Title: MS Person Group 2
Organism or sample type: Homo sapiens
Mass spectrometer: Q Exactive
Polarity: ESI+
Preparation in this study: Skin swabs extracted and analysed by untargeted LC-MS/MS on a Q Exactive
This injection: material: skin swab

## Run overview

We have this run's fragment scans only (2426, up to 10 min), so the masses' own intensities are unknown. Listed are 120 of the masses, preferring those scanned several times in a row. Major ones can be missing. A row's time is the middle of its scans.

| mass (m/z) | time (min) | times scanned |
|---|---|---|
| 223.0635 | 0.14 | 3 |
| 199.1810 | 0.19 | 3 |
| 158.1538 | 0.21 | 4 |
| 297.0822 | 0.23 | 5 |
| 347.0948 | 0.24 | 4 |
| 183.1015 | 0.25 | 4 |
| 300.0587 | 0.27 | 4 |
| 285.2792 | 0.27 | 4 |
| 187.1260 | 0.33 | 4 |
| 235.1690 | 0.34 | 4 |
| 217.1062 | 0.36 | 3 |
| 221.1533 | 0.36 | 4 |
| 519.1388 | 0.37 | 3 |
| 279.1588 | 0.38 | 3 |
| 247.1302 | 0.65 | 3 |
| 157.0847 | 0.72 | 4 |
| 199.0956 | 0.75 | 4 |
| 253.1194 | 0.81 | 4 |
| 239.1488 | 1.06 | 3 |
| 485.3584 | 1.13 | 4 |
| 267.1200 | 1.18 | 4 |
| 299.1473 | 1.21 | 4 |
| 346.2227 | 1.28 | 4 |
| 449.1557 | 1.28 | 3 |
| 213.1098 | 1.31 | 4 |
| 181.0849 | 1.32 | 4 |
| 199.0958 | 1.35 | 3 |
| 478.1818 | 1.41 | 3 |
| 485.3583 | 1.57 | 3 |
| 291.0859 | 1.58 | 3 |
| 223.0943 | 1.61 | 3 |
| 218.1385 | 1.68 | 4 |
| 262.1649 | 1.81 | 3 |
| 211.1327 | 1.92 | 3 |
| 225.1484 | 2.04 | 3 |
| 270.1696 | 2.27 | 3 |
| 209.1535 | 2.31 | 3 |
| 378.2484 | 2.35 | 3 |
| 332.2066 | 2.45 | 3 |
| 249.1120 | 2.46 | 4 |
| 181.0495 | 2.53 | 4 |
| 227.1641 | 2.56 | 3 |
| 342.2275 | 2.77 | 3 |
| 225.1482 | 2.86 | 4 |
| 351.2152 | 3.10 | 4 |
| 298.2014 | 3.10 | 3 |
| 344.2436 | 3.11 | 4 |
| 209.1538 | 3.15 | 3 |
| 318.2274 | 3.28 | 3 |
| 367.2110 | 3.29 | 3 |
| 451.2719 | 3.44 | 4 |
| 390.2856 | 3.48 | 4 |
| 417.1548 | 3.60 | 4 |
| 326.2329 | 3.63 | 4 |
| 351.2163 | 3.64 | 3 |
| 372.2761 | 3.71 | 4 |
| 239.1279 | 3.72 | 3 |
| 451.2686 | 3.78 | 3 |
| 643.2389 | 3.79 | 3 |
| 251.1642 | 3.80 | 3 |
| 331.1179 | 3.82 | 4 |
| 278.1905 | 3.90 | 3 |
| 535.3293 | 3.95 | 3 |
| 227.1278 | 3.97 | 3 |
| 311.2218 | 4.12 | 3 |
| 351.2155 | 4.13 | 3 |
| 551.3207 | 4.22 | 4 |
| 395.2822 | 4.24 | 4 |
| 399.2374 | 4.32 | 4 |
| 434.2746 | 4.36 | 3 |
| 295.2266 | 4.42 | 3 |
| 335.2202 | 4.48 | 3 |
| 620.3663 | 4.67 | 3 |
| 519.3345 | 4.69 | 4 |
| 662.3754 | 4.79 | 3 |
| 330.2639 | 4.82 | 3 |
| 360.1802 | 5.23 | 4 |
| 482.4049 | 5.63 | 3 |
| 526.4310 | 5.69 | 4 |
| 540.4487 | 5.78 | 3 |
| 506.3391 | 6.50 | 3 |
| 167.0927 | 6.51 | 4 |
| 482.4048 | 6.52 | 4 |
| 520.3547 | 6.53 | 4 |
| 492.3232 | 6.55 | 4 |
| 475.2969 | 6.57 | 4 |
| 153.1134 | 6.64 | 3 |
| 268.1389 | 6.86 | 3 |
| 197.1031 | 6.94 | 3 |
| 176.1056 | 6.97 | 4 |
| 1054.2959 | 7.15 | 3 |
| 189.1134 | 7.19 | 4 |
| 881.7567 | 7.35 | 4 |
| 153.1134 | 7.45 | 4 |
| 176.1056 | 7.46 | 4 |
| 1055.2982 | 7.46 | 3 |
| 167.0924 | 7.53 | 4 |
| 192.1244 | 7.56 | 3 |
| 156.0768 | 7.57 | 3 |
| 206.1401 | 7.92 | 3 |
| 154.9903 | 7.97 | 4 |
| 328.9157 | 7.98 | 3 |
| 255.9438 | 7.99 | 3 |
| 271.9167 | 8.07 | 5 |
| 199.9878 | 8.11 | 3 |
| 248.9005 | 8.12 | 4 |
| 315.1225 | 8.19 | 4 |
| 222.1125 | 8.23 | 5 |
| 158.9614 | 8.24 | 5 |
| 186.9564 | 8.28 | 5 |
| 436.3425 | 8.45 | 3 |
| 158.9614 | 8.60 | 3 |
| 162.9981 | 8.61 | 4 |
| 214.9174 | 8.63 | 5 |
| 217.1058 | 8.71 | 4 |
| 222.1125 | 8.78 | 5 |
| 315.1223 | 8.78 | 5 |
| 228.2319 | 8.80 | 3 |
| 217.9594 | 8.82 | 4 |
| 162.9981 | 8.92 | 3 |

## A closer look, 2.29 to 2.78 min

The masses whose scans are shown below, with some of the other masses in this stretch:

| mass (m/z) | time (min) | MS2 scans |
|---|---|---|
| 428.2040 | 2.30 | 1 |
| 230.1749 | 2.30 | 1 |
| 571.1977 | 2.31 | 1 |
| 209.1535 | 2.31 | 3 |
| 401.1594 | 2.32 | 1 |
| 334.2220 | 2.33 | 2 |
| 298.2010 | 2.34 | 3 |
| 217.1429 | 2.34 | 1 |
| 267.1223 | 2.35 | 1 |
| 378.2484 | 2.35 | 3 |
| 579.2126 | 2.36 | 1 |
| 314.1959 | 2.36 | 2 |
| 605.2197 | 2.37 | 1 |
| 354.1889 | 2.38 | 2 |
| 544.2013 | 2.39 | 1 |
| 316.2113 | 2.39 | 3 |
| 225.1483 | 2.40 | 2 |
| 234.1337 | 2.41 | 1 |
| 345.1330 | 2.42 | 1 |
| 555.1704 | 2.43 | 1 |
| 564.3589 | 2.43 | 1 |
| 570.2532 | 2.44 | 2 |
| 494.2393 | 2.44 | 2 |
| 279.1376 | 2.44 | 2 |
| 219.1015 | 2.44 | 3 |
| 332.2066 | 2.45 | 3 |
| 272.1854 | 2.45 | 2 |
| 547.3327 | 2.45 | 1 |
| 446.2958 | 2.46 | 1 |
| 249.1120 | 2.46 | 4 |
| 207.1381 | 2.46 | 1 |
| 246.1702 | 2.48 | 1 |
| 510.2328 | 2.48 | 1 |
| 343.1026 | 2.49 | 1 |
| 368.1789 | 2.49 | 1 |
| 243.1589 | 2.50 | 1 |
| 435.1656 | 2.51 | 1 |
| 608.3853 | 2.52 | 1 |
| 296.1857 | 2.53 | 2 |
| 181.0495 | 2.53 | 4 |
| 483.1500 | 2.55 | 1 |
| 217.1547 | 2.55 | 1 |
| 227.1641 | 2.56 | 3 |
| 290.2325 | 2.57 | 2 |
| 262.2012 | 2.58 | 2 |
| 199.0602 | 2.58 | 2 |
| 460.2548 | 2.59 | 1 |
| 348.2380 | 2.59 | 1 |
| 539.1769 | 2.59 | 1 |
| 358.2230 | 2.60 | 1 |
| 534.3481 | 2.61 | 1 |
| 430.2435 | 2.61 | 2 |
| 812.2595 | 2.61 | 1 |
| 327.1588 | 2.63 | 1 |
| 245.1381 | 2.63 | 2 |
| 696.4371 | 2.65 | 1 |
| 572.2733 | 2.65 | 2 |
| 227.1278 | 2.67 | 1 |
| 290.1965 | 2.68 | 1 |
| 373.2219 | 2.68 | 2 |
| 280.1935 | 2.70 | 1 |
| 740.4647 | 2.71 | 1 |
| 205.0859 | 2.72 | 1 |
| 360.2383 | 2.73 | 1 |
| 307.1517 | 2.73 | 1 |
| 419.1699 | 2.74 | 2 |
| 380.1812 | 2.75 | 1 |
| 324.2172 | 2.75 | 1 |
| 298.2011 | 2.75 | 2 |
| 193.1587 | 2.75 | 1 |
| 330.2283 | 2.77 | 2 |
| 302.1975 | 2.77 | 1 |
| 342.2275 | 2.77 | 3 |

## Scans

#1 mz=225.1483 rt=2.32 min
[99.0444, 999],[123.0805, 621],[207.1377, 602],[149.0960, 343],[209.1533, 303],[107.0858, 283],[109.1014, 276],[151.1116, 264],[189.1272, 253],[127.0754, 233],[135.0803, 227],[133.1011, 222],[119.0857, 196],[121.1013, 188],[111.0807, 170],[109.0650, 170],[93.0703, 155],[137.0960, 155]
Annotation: Ion C13H21O3+, likely [M+H]+ of C13H20O3; structure open. (p = 0.87).
Peaks: 93.0703 C7H9+; 99.0444 C5H7O2+; 107.0858 C8H11+; 109.0650 C7H9O+; 109.1014 C8H13+; 111.0807 C7H11O+; 119.0857 C9H11+; 127.0754 C7H11O2+ (C6H10O lost); 133.1011 C10H13+ (C3H8O3 lost); 137.0960 C9H13O+ (C4H8O2 lost); 149.0960 C10H13O+ (C3H8O2 lost); 151.1116 C10H15O+ (C3H6O2 lost); 189.1272 C13H17O+ (2 H2O lost); 207.1377 C13H19O2+ (H2O lost)

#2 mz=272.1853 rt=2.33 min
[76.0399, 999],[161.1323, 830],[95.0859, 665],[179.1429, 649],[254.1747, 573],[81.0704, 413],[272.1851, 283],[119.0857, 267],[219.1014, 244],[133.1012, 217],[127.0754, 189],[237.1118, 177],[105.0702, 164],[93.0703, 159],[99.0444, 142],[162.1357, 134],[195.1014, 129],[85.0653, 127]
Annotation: Ion formula C14H26NO4+; adduct and structure open. (p = 1.00).
Peaks: 76.0399 C2H6NO2+; 81.0704 C6H9+; 85.0653 C5H9O+; 93.0703 C7H9+; 95.0859 C7H11+; 99.0444 C5H7O2+; 105.0702 C8H9+; 119.0857 C9H11+; 127.0754 C7H11O2+; 133.1012 C10H13+; 161.1323 C12H17+; 179.1429 C12H19O+ (C2H7NO3 lost); 195.1014 C11H15O3+; 254.1747 C14H24NO3+ (H2O lost); 272.1851 precursor

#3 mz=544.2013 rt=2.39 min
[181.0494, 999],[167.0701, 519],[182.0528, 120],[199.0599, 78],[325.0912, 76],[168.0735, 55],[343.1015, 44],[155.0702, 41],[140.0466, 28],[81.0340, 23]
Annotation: Ion C24H34NO13+, likely [M+NH4]+ of C24H30O13; structure open. (p = 1.00). Class: Tannins.
Peaks: 155.0702 C8H11O3+; 167.0701 C9H11O3+; 181.0494 C9H9O4+; 199.0599 C9H11O5+; 325.0912 C15H17O8+; 343.1015 C15H19O9+
Candidates for C24H30O13 [M+NH4]+, with the chance of each: 0.18 COc1cc(C(=O)OCC2OC(Oc3c(OC)cc(CO)cc3OC)C(O)C(O)C2O)cc(OC)c1O (in silico); 0.03 COc1cc(COC2OC(COC(=O)c3cc(OC)c(O)c(OC)c3)C(O)C(O)C2O)cc(OC)c1O (in silico); 0.79 something else

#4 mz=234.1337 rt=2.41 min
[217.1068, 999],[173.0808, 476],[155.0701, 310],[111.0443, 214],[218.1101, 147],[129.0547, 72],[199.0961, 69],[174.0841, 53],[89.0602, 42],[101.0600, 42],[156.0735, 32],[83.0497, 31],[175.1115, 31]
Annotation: Ion formula C10H20NO5+; adduct and structure open. (p = 1.00).
Peaks: 89.0602 C4H9O2+; 101.0600 C5H9O2+; 111.0443 C6H7O2+; 129.0547 C6H9O3+; 155.0701 C8H11O3+; 173.0808 C8H13O4+ (C2H7NO lost); 199.0961 C10H15O4+ (H2O + NH3 lost); 217.1068 C10H17O5+ (NH3 lost)

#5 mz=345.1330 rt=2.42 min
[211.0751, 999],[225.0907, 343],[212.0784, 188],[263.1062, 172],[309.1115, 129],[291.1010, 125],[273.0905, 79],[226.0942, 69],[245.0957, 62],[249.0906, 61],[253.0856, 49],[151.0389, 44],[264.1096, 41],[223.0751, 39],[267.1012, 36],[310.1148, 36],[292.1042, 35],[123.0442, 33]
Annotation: Ion formula C19H21O6+; adduct and structure open. (p = 0.98).
Peaks: 151.0389 C8H7O3+; 211.0751 C14H11O2+; 225.0907 C15H13O2+; 245.0957 C18H13O+; 249.0906 C17H13O2+; 253.0856 C16H13O3+ (C3H8O3 lost); 263.1062 C18H15O2+; 273.0905 C19H13O2+; 291.1010 C19H15O3+ (3 H2O lost); 309.1115 C19H17O4+ (2 H2O lost)

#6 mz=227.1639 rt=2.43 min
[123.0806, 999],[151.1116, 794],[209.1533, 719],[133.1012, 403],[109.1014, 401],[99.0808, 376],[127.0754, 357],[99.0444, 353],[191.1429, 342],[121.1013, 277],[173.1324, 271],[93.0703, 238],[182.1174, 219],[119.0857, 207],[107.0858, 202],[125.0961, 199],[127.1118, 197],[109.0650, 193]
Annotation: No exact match. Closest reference: 7-methylidene-10-oxo-4-propan-2-ylundec-5-enoic acid, C=C(C=CC(CCC(=O)O)C(C)C)CCC(C)=O ([M+H]+ 253.1798), shifted by -26.0157 (-C2H2). 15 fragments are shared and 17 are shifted. Formula C13H22O3, [M+H]+. The formula is firmer than the structure.
Peaks: 93.0703 C7H9+; 99.0444 C5H7O2+; 107.0858 C8H11+; 109.0650 C7H9O+; 109.1014 C8H13+; 119.0857 C9H11+; 127.0754 C7H11O2+; 127.1118 C8H15O+; 133.1012 C10H13+; 151.1116 C10H15O+ (C3H8O2 lost); 173.1324 C13H17+ (3 H2O lost); 191.1429 C13H19O+ (2 H2O lost); 209.1533 C13H21O2+ (H2O lost)

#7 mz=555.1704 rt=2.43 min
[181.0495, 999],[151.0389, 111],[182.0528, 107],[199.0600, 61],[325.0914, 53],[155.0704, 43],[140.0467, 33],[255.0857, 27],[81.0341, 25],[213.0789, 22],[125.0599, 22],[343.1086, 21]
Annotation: Ion C25H31O14+, likely [M+H]+ of C25H30O14; structure open. (p = 0.95).
Peaks: 151.0389 C8H7O3+; 155.0704 C8H11O3+; 181.0495 C9H9O4+; 199.0600 C9H11O5+; 325.0914 C15H17O8+

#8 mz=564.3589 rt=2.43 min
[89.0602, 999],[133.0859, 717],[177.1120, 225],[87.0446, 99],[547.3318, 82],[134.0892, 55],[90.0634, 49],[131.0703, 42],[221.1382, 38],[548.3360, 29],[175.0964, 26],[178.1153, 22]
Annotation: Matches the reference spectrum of dodecaethylene glycol. Formula C24H50O13, ion [M+NH4]+, structure OCCOCCOCCOCCOCCOCCOCCOCCOCCOCCOCCOCCO. Belongs to Organooxygen compounds.
Peaks: 87.0446 C4H7O2+; 89.0602 C4H9O2+ from *CCOCCO; 131.0703 C6H11O3+; 133.0859 C6H13O3+ from *CCOCCOCCO; 175.0964 C8H15O4+; 177.1120 C8H17O4+ from *CCOCCOCCOCCO; 221.1382 C10H21O5+ from *CCOCCOCCOCCOCCO; 547.3318 C24H51O13+ (NH3 lost)

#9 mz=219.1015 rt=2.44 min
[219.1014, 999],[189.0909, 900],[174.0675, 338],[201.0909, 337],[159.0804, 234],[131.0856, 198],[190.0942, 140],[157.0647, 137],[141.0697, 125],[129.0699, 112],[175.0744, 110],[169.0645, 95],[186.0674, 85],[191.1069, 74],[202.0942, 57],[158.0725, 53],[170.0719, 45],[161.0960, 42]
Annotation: Ion formula C13H15O3+; adduct and structure open. (p = 1.00).
Peaks: 129.0699 C10H9+ (C3H6O3 lost); 131.0856 C10H11+ (C3H4O3 lost); 141.0697 C11H9+ (C2H6O3 lost); 157.0647 C11H9O+ (C2H6O2 lost); 159.0804 C11H11O+ (C2H4O2 lost); 161.0960 C11H13O+ (C2H2O2 lost); 169.0645 C12H9O+; 174.0675 C11H10O2+•; 189.0909 C12H13O2+ (CH2O lost); 191.1069 C12H15O2+ (CO lost); 201.0909 C13H13O2+ (H2O lost); 219.1014 precursor

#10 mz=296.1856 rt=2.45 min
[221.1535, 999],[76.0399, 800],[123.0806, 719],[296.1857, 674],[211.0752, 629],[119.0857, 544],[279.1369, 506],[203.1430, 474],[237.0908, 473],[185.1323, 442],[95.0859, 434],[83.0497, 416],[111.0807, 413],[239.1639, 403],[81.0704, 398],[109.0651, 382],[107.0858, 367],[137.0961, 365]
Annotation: Ion formula probably C16H26NO4+. (p = 0.76).
Peaks: 76.0399 C2H6NO2+; 81.0704 C6H9+; 83.0497 C5H7O+; 95.0859 C7H11+; 107.0858 C8H11+; 109.0651 C7H9O+; 111.0807 C7H11O+; 119.0857 C9H11+; 137.0961 C9H13O+; 185.1323 C14H17+; 203.1430 C14H19O+ (C2H7NO3 lost); 221.1535 C14H21O2+ (C2H5NO2 lost); 239.1639 C14H23O3+ (C2H3NO lost); 296.1857 precursor

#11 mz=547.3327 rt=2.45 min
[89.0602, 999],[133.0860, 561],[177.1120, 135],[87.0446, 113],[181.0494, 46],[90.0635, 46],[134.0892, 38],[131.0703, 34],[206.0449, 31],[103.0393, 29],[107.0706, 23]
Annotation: Elutes with scan 8, and the two masses fit one molecule, C24H50O13, as [M+NH4]+ there and [M+H]+ here. [M+H]+ of C24H50O13, probably dodecaethylene glycol, OCCOCCOCCOCCOCCOCCOCCOCCOCCOCCOCCOCCO. (p = 0.83).
Peaks: 87.0446 C4H7O2+; 89.0602 C4H9O2+ from *CCOCCO; 133.0860 C6H13O3+ from *CCOCCOCCO; 177.1120 C8H17O4+ from *CCOCCOCCOCCO; 181.0494 C9H9O4+
Candidates for C24H50O13 [M+H]+, with the chance of each: 0.83 dodecaethylene glycol, OCCOCCOCCOCCOCCOCCOCCOCCOCCOCCOCCOCCO; 0.17 something else

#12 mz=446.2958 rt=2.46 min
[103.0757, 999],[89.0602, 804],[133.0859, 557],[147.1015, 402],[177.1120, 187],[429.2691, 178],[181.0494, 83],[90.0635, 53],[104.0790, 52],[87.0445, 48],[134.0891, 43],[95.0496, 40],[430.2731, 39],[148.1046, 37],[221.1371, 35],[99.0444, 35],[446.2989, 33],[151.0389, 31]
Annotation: Ion C19H44NO10+, likely [M+NH4]+ of C19H40O10; structure open. (p = 0.97). Class: Organooxygen compounds.
Peaks: 87.0445 C4H7O2+; 89.0602 C4H9O2+; 95.0496 C6H7O+; 103.0757 C5H11O2+; 133.0859 C6H13O3+; 147.1015 C7H15O3+; 177.1120 C8H17O4+; 181.0494 C9H9O4+; 429.2691 C19H41O10+ (NH3 lost); 446.2989 precursor
Candidates for C19H40O10 [M+NH4]+, with the chance of each: 0.50 nonaethylene glycol monomethyl ether, COCCOCCOCCOCCOCCOCCOCCOCCOCCO; 0.50 something else

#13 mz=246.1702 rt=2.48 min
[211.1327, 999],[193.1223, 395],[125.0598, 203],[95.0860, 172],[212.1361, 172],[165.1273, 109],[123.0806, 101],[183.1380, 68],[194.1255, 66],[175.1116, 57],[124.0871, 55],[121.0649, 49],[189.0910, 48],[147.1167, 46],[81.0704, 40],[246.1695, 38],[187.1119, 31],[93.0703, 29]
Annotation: Ion C12H24NO4+, likely [M+NH4]+ of C12H20O4; structure open. (p = 0.98).
Peaks: 95.0860 C7H11+; 121.0649 C8H9O+; 125.0598 C7H9O2+; 147.1167 C11H15+; 165.1273 C11H17O+; 175.1116 C12H15O+; 183.1380 C11H19O2+ (CH5NO2 lost); 193.1223 C12H17O2+ (2 H2O + NH3 lost); 211.1327 C12H19O3+ (H2O + NH3 lost); 246.1695 precursor

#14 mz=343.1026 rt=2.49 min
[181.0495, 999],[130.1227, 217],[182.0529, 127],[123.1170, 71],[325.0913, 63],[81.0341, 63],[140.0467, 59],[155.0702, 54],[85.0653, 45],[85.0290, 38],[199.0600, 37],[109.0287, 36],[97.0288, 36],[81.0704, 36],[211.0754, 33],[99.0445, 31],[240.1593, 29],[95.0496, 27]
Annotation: Tentatively COc1cc(C(=O)OCC2OC(O)C(O)C(O)C2O)cc(OC)c1O or a related isomer (C15H20O10, [M+H-H2O]+). (p = 0.51).
Peaks: 81.0341 C5H5O+; 85.0653 C5H9O+; 123.1170 C9H15+; 155.0702 C8H11O3+; 181.0495 C9H9O4+; 325.0913 C15H17O8+ (H2O lost)
Candidates for C15H20O10 [M+H-H2O]+, with the chance of each: 0.38 COc1cc(C(=O)OCC2OC(O)C(O)C(O)C2O)cc(OC)c1O; 0.06 Benzoic acid + 1O, 2MeO, O-Hex, COc1cc(C(=O)OC2OC(CO)C(O)C(O)C2O)cc(OC)c1O; 0.56 something else

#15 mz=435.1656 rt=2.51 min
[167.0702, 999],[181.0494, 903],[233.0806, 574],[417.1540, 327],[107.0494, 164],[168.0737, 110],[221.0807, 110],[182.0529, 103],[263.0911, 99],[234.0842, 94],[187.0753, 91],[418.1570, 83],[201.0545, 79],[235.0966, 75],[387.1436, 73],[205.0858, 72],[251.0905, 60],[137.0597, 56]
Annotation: Ion C22H27O9+, likely [M+H]+ of C22H26O9; structure open. (p = 0.99). Class: Furanoid lignans.
Peaks: 107.0494 C7H7O+; 137.0597 C8H9O2+; 167.0702 C9H11O3+; 181.0494 C9H9O4+; 187.0753 C12H11O2+; 201.0545 C12H9O3+; 205.0858 C12H13O3+; 221.0807 C12H13O4+; 233.0806 C13H13O4+; 235.0966 C13H15O4+; 263.0911 C14H15O5+; 387.1436 C21H23O7+ (CH4O2 lost); 417.1540 C22H25O8+ (H2O lost)
Candidates for C22H26O9 [M+H]+, with the chance of each: 0.45 Ciwujiatone, COc1cc(C(=O)C2COC(c3cc(OC)c(O)c(OC)c3)C2CO)cc(OC)c1O; 0.03 COc1cc(C2OCC3C2COC3(O)c2cc(OC)c(O)c(OC)c2)cc(OC)c1O (in silico); 0.52 something else

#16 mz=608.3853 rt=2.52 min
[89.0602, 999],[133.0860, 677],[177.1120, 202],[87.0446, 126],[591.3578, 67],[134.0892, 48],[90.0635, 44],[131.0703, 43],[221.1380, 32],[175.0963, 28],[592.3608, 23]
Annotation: Level 2: HO-PEG13-OH | C26H54O14 | [M+NH4]+ | C(COCCOCCOCCOCCOCCOCCO)OCCOCCOCCOCCOCCOCCO.
Peaks: 87.0446 C4H7O2+; 89.0602 C4H9O2+ from *CCOCCO; 133.0860 C6H13O3+ from *CCOCCOCCO; 177.1120 C8H17O4+ from *CCOCCOCCOCCO; 221.1380 C10H21O5+ from *CCOCCOCCOCCOCCO

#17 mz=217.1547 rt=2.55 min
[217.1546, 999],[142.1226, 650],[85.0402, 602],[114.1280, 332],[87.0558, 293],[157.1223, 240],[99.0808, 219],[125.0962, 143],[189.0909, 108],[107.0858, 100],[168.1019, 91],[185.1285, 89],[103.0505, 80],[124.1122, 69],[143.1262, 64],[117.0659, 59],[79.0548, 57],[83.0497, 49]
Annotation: Ion formula probably C10H21N2O3+. (p = 0.81).
Peaks: 79.0548 C6H7+; 83.0497 C5H7O+; 85.0402 C3H5N2O+; 87.0558 C3H7N2O+; 99.0808 C6H11O+; 103.0505 C3H7N2O2+; 107.0858 C8H11+; 114.1280 C7H16N+; 117.0659 C4H9N2O2+; 124.1122 C8H14N+ (C2H7NO3 lost); 142.1226 C8H16NO+ (C2H5NO2 lost); 157.1223 C9H17O2+ (CH4N2O lost); 168.1019 C9H14NO2+; 185.1285 C9H17N2O2+ (CH4O lost); 217.1546 precursor

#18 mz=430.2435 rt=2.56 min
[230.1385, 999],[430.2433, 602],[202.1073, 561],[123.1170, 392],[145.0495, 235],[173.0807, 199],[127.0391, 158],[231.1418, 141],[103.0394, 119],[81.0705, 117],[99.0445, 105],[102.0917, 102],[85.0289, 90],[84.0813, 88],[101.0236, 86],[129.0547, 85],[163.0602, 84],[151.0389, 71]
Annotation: Ion C21H36NO8+, likely [M+H]+ of C21H35NO8; structure open. (p = 0.90).
Peaks: 81.0705 C6H9+; 84.0813 C5H10N+; 85.0289 C4H5O2+; 99.0445 C5H7O2+; 101.0236 C4H5O3+; 102.0917 C5H12NO+; 103.0394 C4H7O3+; 123.1170 C9H15+; 127.0391 C6H7O3+; 129.0547 C6H9O3+; 145.0495 C6H9O4+; 151.0389 C8H7O3+; 163.0602 C6H11O5+; 173.0807 C8H13O4+; 202.1073 C9H16NO4+; 230.1385 C11H20NO4+; 430.2433 precursor
Candidates for C21H35NO8 [M+H]+, with the chance of each: 0.20 CCOC(=O)CCC(=O)OCCN1C(C)(C)CC(OC(=O)CCC(=O)O)CC1(C)C (in silico); 0.80 something else

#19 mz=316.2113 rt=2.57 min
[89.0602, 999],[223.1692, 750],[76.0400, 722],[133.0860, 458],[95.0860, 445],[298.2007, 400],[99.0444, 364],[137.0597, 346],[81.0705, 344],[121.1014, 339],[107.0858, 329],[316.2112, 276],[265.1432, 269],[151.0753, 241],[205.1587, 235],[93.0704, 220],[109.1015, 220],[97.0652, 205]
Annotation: Ion C16H30NO5+, likely [M+H]+ of C16H29NO5; structure open. (p = 0.80). Class: Carboxylic acids and derivatives.
Peaks: 76.0400 C2H6NO2+; 81.0705 C6H9+; 89.0602 C4H9O2+; 93.0704 C7H9+; 95.0860 C7H11+; 97.0652 C6H9O+; 99.0444 C5H7O2+; 107.0858 C8H11+; 109.1015 C8H13+; 133.0860 C6H13O3+; 137.0597 C8H9O2+; 151.0753 C9H11O2+; 205.1587 C14H21O+; 223.1692 C14H23O2+ (C2H7NO3 lost); 298.2007 C16H28NO4+ (H2O lost); 316.2112 precursor

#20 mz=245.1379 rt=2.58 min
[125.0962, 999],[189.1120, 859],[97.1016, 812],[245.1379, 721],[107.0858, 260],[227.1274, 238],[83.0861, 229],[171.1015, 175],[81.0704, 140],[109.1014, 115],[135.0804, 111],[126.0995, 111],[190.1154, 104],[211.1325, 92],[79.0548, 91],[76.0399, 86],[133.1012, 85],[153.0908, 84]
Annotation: Ion formula C12H21O5+; adduct and structure open. (p = 0.99).
Peaks: 79.0548 C6H7+; 81.0704 C6H9+; 83.0861 C6H11+; 97.1016 C7H13+; 107.0858 C8H11+; 109.1014 C8H13+; 133.1012 C10H13+; 153.0908 C9H13O2+ (C3H8O3 lost); 171.1015 C9H15O3+ (C3H6O2 lost); 189.1120 C9H17O4+ (C3H4O lost); 227.1274 C12H19O4+ (H2O lost); 245.1379 precursor

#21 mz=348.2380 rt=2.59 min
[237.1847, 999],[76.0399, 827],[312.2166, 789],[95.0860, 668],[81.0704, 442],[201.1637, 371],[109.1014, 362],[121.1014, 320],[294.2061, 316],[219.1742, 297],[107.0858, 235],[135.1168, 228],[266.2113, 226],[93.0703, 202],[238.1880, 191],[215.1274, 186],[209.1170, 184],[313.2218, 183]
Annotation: Ion C17H34NO6+, likely [M+H]+ of C17H33NO6; structure open. (p = 0.97).
Peaks: 76.0399 C2H6NO2+; 81.0704 C6H9+; 93.0703 C7H9+; 95.0860 C7H11+; 107.0858 C8H11+; 109.1014 C8H13+; 135.1168 C10H15+; 201.1637 C15H21+; 215.1274 C11H19O4+; 219.1742 C15H23O+; 237.1847 C15H25O2+; 266.2113 C16H28NO2+; 294.2061 C17H28NO3+ (3 H2O lost); 312.2166 C17H30NO4+ (2 H2O lost)

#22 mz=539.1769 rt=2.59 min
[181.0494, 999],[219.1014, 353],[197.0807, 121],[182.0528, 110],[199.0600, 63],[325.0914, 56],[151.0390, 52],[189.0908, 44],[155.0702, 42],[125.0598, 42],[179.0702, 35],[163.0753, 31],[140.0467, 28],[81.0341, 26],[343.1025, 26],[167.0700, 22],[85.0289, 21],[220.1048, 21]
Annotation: Ion C25H31O13+, likely [M+H]+ of C25H30O13; structure open. (p = 0.99). Class: Tannins.
Peaks: 125.0598 C7H9O2+; 151.0390 C8H7O3+; 155.0702 C8H11O3+; 181.0494 C9H9O4+; 189.0908 C12H13O2+; 197.0807 C10H13O4+; 199.0600 C9H11O5+; 219.1014 C13H15O3+; 325.0914 C15H17O8+
Candidates for C25H30O13 [M+H]+, with the chance of each: 0.09 COc1cc(C(=O)CCO)ccc1OC1OC(COC(=O)c2cc(OC)c(O)c(OC)c2)C(O)C(O)C1O (in silico); 0.03 COc1cc(C(=O)CCOC2OC(COC(=O)c3cc(OC)c(O)c(OC)c3)C(O)C(O)C2O)ccc1O (in silico); 0.88 something else

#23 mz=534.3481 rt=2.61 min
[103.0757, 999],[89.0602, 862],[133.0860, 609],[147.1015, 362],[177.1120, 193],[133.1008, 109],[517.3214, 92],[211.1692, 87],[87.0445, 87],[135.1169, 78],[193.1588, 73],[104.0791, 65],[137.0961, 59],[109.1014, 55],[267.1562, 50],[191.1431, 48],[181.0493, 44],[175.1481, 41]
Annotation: Ion C23H52NO12+, likely [M+NH4]+ of C23H48O12; structure open. (p = 1.00). Class: Organooxygen compounds.
Peaks: 87.0445 C4H7O2+; 89.0602 C4H9O2+; 103.0757 C5H11O2+; 109.1014 C8H13+; 133.0860 C6H13O3+; 133.1008 C10H13+; 135.1169 C10H15+; 137.0961 C9H13O+; 147.1015 C7H15O3+; 175.1481 C13H19+; 177.1120 C8H17O4+; 181.0493 C9H9O4+; 191.1431 C13H19O+; 193.1588 C13H21O+; 211.1692 C13H23O2+; 517.3214 C23H49O12+ (NH3 lost)
Candidates for C23H48O12 [M+NH4]+, with the chance of each: 0.47 COCCOCCOCCOCCOCCOCCOCCOCCOCCOCCOCCO; 0.53 something else

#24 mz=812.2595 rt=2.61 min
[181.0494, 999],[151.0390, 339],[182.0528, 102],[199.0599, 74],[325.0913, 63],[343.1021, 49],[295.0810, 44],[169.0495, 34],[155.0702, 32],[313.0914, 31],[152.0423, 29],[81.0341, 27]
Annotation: Ion C36H46NO20+, likely [M+NH4]+ of C36H42O20; structure open. (p = 0.99). Class: Tannins.
Peaks: 151.0390 C8H7O3+; 181.0494 C9H9O4+; 199.0599 C9H11O5+; 295.0810 C14H15O7+; 325.0913 C15H17O8+; 343.1021 C15H19O9+
Candidates for C36H42O20 [M+NH4]+, with the chance of each: 0.16 COc1cc(OC2OC(COC(=O)c3ccc(OC4OC(COC(=O)c5cc(OC)c(O)c(OC)c5)C(O)C(O)C4O)c(OC)c3)C(O)C(O)C2O)ccc1O; 0.06 COc1cc(O)ccc1OC1OC(COC(=O)c2ccc(OC3OC(COC(=O)c4cc(OC)c(O)c(OC)c4)C(O)C(O)C3O)c(OC)c2)C(O)C(O)C1O; 0.05 COc1cc(C(=O)OCC2OC(Oc3ccc(OC4OC(COC(=O)c5cc(OC)c(O)c(OC)c5)C(O)C(O)C4O)cc3OC)C(O)C(O)C2O)ccc1O; 0.73 something else

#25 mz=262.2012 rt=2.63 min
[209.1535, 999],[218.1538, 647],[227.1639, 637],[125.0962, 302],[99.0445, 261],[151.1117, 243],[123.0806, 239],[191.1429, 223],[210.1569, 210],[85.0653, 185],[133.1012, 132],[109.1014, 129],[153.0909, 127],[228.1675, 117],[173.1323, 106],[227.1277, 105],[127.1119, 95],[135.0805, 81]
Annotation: Ion C13H28NO4+, likely [M+NH4]+ of C13H24O4; structure open. (p = 0.95).
Peaks: 85.0653 C5H9O+; 99.0445 C5H7O2+; 109.1014 C8H13+; 127.1119 C8H15O+; 133.1012 C10H13+; 151.1117 C10H15O+; 173.1323 C13H17+; 191.1429 C13H19O+; 209.1535 C13H21O2+ (2 H2O + NH3 lost); 227.1639 C13H23O3+ (H2O + NH3 lost)

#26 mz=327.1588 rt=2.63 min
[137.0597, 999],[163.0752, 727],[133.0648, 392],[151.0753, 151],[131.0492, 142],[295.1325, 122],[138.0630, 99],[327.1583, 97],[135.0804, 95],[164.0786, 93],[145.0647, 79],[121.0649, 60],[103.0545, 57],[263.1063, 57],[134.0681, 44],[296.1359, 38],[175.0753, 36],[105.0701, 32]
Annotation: Ion formula C20H23O4+; adduct and structure open. (p = 1.00).
Peaks: 103.0545 C8H7+; 121.0649 C8H9O+; 131.0492 C9H7O+; 133.0648 C9H9O+; 137.0597 C8H9O2+; 145.0647 C10H9O+; 151.0753 C9H11O2+; 163.0752 C10H11O2+; 263.1063 C18H15O2+; 295.1325 C19H19O3+ (CH4O lost); 327.1583 precursor

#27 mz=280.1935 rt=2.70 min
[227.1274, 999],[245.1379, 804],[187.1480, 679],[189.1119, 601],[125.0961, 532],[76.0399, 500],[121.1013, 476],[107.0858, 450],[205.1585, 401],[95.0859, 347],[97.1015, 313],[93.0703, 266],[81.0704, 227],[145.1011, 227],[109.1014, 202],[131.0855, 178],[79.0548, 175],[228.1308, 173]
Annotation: Low-mass fragments fit 79.0548 C6H7+, 76.0399 C2H6NO2+.

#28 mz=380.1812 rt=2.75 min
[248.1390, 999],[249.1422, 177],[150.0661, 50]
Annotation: [M+H]+ of C18H25N3O6, probably CCCCCC(=O)Cc1cnc2ccn(C3OC(CO)C(O)C3O)c(=O)n12. (p = 0.76). Class: Pyrimidine nucleosides.
Peaks: 150.0661 C7H8N3O+; 248.1390 C13H18N3O2+ from *n1ccc2ncc(CC(=O)CCCCC)n2c1=O
Candidates for C18H25N3O6 [M+H]+, with the chance of each: 0.76 CCCCCC(=O)Cc1cnc2ccn(C3OC(CO)C(O)C3O)c(=O)n12; 0.24 something else

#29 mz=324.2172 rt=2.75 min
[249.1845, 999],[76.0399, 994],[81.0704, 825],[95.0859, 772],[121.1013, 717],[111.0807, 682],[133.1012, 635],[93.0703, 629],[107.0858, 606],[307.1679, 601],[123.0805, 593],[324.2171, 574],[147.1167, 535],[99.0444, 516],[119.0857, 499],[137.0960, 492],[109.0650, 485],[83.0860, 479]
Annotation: Tentatively the lipid FA 16:3;O amide of glycine (C18H29NO4, [M+H]+). (p = 0.51).
Peaks: 76.0399 C2H6NO2+; 81.0704 C6H9+; 83.0860 C6H11+; 93.0703 C7H9+; 95.0859 C7H11+; 99.0444 C5H7O2+; 107.0858 C8H11+; 109.0650 C7H9O+; 111.0807 C7H11O+; 119.0857 C9H11+; 133.1012 C10H13+; 137.0960 C9H13O+; 147.1167 C11H15+; 249.1845 C16H25O2+ (C2H5NO2 lost); 324.2171 precursor

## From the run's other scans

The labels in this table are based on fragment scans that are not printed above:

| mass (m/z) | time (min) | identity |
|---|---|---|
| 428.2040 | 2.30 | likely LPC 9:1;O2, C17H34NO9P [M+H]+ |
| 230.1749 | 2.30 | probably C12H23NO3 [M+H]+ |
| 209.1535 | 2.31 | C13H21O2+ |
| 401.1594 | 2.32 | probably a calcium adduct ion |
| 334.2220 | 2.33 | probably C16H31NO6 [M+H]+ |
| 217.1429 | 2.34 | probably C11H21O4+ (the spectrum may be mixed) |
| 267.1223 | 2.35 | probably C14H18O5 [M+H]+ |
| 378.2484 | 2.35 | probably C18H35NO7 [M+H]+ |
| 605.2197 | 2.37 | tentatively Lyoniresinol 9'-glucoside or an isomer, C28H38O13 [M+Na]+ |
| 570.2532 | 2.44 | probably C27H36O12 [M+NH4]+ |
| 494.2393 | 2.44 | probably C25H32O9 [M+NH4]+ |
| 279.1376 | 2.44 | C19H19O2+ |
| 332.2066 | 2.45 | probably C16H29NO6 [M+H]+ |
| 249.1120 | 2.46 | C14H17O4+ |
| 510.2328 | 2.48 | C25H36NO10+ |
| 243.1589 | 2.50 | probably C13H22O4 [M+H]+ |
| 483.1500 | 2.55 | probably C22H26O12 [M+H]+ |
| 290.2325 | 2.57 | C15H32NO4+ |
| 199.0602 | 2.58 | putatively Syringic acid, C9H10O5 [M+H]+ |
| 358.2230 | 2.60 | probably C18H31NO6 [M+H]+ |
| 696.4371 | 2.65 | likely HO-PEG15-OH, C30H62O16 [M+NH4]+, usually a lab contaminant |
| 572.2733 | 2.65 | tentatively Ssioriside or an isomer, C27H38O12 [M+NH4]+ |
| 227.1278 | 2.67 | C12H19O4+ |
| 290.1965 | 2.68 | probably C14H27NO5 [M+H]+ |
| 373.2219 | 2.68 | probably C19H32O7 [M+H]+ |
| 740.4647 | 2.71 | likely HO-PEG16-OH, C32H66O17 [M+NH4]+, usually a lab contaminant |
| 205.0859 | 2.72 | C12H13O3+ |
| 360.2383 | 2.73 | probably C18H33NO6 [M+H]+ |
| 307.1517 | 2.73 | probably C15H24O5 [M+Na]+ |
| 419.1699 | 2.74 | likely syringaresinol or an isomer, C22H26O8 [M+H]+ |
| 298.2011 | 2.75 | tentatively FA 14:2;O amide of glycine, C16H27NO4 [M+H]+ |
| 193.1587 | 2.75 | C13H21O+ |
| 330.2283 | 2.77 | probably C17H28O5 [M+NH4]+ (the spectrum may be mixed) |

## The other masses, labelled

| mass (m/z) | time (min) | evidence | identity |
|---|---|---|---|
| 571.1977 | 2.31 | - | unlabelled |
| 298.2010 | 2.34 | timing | probably [M+H-2H2O]+ of the molecule that gives 334.2220 (C16H31NO6) |
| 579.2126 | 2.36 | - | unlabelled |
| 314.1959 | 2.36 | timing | probably [M+H-H2O]+ of the molecule that gives 332.2066 (C16H29NO6) |
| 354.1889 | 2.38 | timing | probably [M+Na]+ of the molecule that gives 332.2066 (C16H29NO6) |
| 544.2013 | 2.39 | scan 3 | probably C24H30O13 [M+NH4]+ |
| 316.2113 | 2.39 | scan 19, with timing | probably [M+H-H2O]+ of the molecule that gives 334.2220 (C16H31NO6) |
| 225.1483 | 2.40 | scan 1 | probably C13H20O3 [M+H]+ |
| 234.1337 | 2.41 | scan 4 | C10H20NO5+ |
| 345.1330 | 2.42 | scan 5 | C19H21O6+ |
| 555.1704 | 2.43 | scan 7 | probably C25H30O14 [M+H]+ |
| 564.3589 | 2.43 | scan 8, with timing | probably [M+NH4]+ of the molecule that gives 547.3327 (likely dodecaethylene glycol), usually a lab contaminant |
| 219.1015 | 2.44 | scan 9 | C13H15O3+ |
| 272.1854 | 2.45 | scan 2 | C14H26NO4+ |
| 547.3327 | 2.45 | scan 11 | likely dodecaethylene glycol, C24H50O13 [M+H]+, usually a lab contaminant |
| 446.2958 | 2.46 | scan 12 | probably C19H40O10 [M+NH4]+, in a PEG-type series, so probably a contaminant |
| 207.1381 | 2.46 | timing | probably [M+H-H2O]+ of the molecule that gives 225.1483 (C13H20O3) |
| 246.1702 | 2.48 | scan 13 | probably C12H20O4 [M+NH4]+ |
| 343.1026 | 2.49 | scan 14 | tentatively COc1cc(C(=O)OCC2OC(O)C(O)C(O)C2O)cc(OC)c1O or an isomer, C15H20O10 [M+H-H2O]+ |
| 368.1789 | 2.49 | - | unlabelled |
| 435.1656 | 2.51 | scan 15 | probably C22H26O9 [M+H]+ |
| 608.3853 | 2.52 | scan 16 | putatively HO-PEG13-OH, C26H54O14 [M+NH4]+, usually a lab contaminant |
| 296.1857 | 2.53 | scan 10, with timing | probably [M+H-2H2O]+ of the molecule that gives 332.2066 (C16H29NO6) |
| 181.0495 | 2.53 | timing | probably [M+H-H2O]+ of the molecule that gives 199.0602 (putatively Syringic acid) |
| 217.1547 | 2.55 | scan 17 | tentatively C10H21N2O3+ |
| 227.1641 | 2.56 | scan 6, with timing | probably [M+H-H2O]+ of the molecule that gives 262.2012 (C13H24O4) |
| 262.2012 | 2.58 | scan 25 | probably C13H24O4 [M+NH4]+ |
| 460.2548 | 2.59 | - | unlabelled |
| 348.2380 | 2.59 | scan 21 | probably C17H33NO6 [M+H]+ |
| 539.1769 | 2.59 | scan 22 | probably C25H30O13 [M+H]+ |
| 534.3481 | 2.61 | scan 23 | probably C23H48O12 [M+NH4]+, in a PEG-type series, so probably a contaminant |
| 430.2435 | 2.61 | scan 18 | probably C21H35NO8 [M+H]+ |
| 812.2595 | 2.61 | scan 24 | probably C36H42O20 [M+NH4]+ |
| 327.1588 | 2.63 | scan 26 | C20H23O4+ |
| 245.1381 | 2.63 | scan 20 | C12H21O5+ |
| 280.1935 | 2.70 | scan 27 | unlabelled |
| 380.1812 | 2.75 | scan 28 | likely CCCCCC(=O)Cc1cnc2ccn(C3OC(CO)C(O)C3O)c(=O)n12, C18H25N3O6 [M+H]+ |
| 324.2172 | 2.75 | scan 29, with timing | tentatively FA 16:3;O amide of glycine, C18H29NO4 [M+H]+, though it may just be [M+H-2H2O]+ of the molecule that gives 360.2383 (C18H33NO6) |
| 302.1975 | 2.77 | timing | probably [M+NH4]+ of the molecule that gives 307.1517 (C15H24O5) |
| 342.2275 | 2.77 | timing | probably [M+H-H2O]+ of the molecule that gives 360.2383 (C18H33NO6) |

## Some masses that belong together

- At 2.33 min, 3 masses probably come from one molecule, C16H31NO6: 334.2220 [M+H]+, 316.2113 [M+H-H2O]+ and 298.2010 [M+H-2H2O]+.
- At 2.40 min, 2 masses probably come from one molecule, C13H20O3: 225.1483 [M+H]+ and 207.1381 [M+H-H2O]+.
- At 2.45 min, 4 masses probably come from one molecule, C16H29NO6: 332.2066 [M+H]+, 354.1889 [M+Na]+, 314.1959 [M+H-H2O]+ and 296.1857 [M+H-2H2O]+.
- At 2.45 min, 2 masses probably come from one molecule, likely dodecaethylene glycol (C24H50O13), usually a lab contaminant: 547.3327 [M+H]+ and 564.3589 [M+NH4]+.
- At 2.58 min, 2 masses probably come from one molecule, C13H24O4: 262.2012 [M+NH4]+ and 227.1641 [M+H-H2O]+.
- At 2.58 min, 2 masses probably come from one molecule, putatively Syringic acid (C9H10O5): 199.0602 [M+H]+ and 181.0495 [M+H-H2O]+.
- At 2.73 min, 2 masses probably come from one molecule, C18H33NO6: 360.2383 [M+H]+ and 342.2275 [M+H-H2O]+.
- At 2.73 min, 2 masses probably come from one molecule, C15H24O5: 307.1517 [M+Na]+ and 302.1975 [M+NH4]+.